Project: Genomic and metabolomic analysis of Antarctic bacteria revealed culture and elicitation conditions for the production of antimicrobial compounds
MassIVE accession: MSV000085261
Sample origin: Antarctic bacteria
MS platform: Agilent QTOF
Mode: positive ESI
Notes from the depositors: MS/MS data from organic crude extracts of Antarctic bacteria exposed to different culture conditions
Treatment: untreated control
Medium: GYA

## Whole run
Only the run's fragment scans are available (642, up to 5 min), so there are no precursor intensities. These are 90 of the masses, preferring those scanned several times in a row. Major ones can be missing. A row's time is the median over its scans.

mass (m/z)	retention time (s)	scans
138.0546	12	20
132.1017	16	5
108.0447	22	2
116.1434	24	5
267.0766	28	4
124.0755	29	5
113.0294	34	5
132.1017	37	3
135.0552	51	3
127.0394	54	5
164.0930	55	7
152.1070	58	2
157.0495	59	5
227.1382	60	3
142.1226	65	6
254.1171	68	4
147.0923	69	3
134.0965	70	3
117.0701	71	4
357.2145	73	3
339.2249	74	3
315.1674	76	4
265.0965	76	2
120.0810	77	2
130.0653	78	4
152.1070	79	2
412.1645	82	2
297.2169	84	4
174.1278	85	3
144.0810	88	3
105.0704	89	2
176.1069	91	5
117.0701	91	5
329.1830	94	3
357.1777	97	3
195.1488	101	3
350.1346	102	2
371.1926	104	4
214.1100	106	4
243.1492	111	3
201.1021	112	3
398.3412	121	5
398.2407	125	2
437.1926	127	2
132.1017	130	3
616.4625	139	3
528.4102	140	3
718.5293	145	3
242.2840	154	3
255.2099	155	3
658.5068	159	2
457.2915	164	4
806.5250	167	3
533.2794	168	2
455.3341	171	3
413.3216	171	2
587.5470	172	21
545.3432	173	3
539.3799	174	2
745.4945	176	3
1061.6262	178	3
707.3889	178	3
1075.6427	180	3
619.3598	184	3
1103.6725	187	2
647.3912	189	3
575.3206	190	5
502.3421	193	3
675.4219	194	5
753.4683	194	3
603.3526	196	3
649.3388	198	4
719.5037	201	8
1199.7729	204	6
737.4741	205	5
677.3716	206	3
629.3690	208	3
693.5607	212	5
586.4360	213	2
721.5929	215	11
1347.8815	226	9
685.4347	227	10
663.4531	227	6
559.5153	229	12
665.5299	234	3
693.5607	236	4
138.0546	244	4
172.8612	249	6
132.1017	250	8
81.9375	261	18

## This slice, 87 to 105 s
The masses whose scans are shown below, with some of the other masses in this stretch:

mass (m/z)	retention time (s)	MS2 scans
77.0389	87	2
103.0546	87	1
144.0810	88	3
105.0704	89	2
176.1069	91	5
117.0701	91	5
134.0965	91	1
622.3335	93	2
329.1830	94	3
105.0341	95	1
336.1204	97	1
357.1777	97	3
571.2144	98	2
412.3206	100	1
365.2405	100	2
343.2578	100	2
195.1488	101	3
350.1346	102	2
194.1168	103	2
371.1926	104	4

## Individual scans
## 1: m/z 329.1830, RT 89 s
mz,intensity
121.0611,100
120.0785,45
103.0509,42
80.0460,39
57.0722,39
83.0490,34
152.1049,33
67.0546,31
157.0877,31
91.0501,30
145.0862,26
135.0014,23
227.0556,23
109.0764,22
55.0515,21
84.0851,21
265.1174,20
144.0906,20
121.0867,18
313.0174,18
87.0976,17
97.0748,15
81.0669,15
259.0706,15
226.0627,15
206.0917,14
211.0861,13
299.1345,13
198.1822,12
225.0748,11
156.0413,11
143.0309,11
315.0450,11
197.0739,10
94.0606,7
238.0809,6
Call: Fragments with one fitting formula: 109.0764 C6H9N2+, 67.0546 C5H7+.

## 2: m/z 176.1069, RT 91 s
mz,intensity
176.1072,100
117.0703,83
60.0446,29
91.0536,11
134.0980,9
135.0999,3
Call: The ion is C11H14NO+. (p = 1.00).
Fragment ions: 60.0446: C2H6NO+; 91.0536: C7H7+ (C4H7NO lost); 117.0703: C9H9+ (C2H5NO lost); 176.1072: C11H14NO+ (precursor)
Possible structures for C11H13NO [M+H]+ (probability): 4-benzyl-2-methyl-4,5-dihydro-1,3-oxazole, CC1=NC(Cc2ccccc2)CO1 (0.13); something else (0.87)

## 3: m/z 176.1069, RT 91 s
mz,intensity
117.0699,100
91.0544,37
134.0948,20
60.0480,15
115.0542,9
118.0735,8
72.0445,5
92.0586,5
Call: The ion is C11H14NO+. (p = 1.00).
Fragment ions: 72.0445: C3H6NO+; 91.0544: C7H7+ (C4H7NO lost); 115.0542: C9H7+ (C2H7NO lost); 117.0699: C9H9+ (C2H5NO lost); 134.0948: C9H12N+ (C2H2O lost)
Possible structures for C11H13NO [M+H]+ (probability): 4-benzyl-2-methyl-4,5-dihydro-1,3-oxazole, CC1=NC(Cc2ccccc2)CO1 (0.13); something else (0.87)

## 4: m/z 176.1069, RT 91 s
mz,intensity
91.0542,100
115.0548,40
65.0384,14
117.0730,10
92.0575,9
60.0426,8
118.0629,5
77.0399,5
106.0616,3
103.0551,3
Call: Tentative composition C11H14NO+. (p = 0.58).
Fragment ions: 60.0426: C2H6NO+; 65.0384: C5H5+; 77.0399: C6H5+ (C5H9NO lost); 91.0542: C7H7+ (C4H7NO lost); 115.0548: C9H7+ (C2H7NO lost)

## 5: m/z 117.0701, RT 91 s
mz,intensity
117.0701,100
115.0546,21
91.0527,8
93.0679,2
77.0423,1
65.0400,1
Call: The ion is C9H9+.

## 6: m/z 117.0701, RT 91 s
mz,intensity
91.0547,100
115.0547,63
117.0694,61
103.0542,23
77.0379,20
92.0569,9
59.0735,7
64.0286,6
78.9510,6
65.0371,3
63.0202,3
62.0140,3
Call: The ion is C9H9+. (p = 0.96).
Fragment ions: 77.0379: C6H5+ (C3H4 lost); 91.0547: C7H7+ (C2H2 lost); 103.0542: C8H7+ (CH2 lost); 117.0694: C9H9+ (precursor)

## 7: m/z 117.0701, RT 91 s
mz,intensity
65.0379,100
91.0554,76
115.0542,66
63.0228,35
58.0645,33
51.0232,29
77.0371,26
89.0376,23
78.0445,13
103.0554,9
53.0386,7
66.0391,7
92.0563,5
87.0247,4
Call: The ion is C9H9+. (p = 0.90).
Fragment ions: 51.0232: C4H3+ (C5H6 lost); 53.0386: C4H5+ (C5H4 lost); 63.0228: C5H3+ (C4H6 lost); 65.0379: C5H5+ (C4H4 lost); 77.0371: C6H5+ (C3H4 lost); 89.0376: C7H5+ (C2H4 lost); 91.0554: C7H7+ (C2H2 lost); 103.0554: C8H7+ (CH2 lost)

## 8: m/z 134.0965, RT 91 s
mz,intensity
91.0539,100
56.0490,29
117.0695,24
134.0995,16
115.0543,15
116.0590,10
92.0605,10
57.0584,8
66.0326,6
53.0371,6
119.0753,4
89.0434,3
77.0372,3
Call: The ion is C9H12N+. (p = 1.00).
Fragment ions: 53.0371: C4H5+ (C5H7N lost); 56.0490: C3H6N+ (C6H6 lost); 66.0326: C4H4N+ (C5H8 lost); 91.0539: C7H7+ (C2H5N lost); 117.0695: C9H9+ (NH3 lost)

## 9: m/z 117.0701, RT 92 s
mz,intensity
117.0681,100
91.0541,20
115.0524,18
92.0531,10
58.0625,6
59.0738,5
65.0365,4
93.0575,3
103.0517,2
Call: The ion is C9H9+.

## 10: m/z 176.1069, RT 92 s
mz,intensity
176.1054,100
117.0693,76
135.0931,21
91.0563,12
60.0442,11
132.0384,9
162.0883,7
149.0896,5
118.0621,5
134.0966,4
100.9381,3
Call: Likely formula C11H13NO ([M+H]+, ion C11H14NO+). A better scan would help confirm this. (p = 0.74).
Fragment ions: 60.0442: C2H6NO+; 117.0693: C9H9+ (C2H5NO lost); 134.0966: C9H12N+ (C2H2O lost); 176.1054: C11H14NO+ (precursor)

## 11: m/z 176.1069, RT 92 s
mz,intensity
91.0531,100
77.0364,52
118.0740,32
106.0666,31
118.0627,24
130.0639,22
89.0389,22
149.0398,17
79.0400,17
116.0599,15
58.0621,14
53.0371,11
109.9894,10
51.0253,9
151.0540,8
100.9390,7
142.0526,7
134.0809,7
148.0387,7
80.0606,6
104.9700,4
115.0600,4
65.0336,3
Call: Likely formula C11H13NO ([M+H]+, ion C11H14NO+). Much of the strong signal is not assigned to this ion.

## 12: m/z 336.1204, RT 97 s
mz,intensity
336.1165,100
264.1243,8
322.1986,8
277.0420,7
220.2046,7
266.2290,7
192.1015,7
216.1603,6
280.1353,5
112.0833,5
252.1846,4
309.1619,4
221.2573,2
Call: Tentative composition C18H19NNaO4+. Another ion of the same compound would help confirm this.

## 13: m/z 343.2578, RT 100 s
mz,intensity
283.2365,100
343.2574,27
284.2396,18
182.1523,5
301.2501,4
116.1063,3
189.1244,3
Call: Tentative composition C18H35N2O4+. (p = 0.61).
Fragment ions: 182.1523: C11H20NO+; 283.2365: C16H31N2O2+ (C2H4O2 lost); 343.2574: C18H35N2O4+ (precursor)

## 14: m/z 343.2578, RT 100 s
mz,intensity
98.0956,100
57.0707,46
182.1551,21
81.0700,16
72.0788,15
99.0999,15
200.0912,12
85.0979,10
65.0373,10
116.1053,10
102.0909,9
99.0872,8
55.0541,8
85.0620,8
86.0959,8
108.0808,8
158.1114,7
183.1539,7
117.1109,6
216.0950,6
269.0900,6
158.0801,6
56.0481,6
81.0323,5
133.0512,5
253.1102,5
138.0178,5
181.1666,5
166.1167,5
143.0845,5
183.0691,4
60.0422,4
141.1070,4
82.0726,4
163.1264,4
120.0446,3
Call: Tentative composition C18H35N2O4+. (p = 0.68).
Fragment ions: 55.0541: C4H7+; 56.0481: C3H6N+; 57.0707: C4H9+; 65.0373: C5H5+; 81.0323: C5H5O+; 81.0700: C6H9+; 86.0959: C5H12N+; 98.0956: C6H12N+; 102.0909: C5H12NO+; 108.0808: C7H10N+; 116.1053: C6H14NO+; 138.0178: C6H4NO3+; 143.0845: C11H11+; 158.0801: C7H12NO3+; 182.1551: C11H20NO+; 200.0912: C9H14NO4+

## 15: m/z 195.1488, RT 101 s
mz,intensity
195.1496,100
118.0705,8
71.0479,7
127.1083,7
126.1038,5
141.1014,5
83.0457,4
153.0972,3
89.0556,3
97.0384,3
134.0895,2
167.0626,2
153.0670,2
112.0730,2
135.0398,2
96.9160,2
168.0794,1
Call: The ion is C11H19N2O+. A better scan would help confirm this.

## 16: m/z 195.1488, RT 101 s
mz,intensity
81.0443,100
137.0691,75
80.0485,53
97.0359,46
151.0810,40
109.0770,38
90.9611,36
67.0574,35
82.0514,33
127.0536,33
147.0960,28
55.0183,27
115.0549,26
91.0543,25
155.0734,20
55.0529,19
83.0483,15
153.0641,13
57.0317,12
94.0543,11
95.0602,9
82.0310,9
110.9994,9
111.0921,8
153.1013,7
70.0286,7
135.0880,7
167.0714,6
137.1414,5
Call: Tentative composition C11H19N2O+. (p = 0.66).
Fragment ions: 55.0183: C3H3O+; 55.0529: C4H7+; 57.0317: C3H5O+; 70.0286: C3H4NO+; 80.0485: C5H6N+; 81.0443: C4H5N2+; 91.0543: C7H7+; 95.0602: C5H7N2+; 109.0770: C6H9N2+ (C5H10O lost); 111.0921: C6H11N2+ (C5H8O lost); 137.0691: C7H9N2O+ (C4H10 lost); 153.1013: C8H13N2O+ (C3H6 lost)

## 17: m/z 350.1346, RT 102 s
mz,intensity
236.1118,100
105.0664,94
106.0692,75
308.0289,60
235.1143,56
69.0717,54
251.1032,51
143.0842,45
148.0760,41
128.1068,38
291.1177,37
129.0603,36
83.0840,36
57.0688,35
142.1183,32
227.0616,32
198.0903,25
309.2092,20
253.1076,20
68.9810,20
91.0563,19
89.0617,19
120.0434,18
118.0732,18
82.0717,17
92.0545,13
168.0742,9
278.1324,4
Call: Fragments with one fitting formula: 83.0840 C6H11+, 57.0688 C4H9+.

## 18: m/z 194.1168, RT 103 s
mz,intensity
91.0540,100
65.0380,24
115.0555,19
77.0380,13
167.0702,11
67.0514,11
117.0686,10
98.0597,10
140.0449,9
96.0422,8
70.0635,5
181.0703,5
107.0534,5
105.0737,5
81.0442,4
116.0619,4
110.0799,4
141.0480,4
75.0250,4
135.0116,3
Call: The ion is C11H16NO2+. (p = 0.99).
Fragment ions: 65.0380: C5H5+; 70.0635: C4H8N+; 77.0380: C6H5+; 91.0540: C7H7+; 98.0597: C5H8NO+ (C6H8O lost); 115.0555: C9H7+; 117.0686: C9H9+ (C2H7NO2 lost)

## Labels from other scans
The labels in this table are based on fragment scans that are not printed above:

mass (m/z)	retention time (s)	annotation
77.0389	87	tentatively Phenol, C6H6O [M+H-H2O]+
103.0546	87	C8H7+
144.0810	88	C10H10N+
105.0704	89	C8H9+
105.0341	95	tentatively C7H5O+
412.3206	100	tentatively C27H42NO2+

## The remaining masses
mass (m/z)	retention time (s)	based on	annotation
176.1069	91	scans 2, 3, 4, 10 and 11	probably C11H13NO [M+H]+
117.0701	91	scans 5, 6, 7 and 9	probably C9H9+
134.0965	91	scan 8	C9H12N+
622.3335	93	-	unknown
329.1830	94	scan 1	unknown
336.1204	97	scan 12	tentatively C18H19NNaO4+
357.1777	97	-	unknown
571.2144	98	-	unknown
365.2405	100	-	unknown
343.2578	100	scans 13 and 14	tentatively C18H35N2O4+
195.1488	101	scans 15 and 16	probably C11H19N2O+
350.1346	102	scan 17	unknown
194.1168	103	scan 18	C11H16NO2+
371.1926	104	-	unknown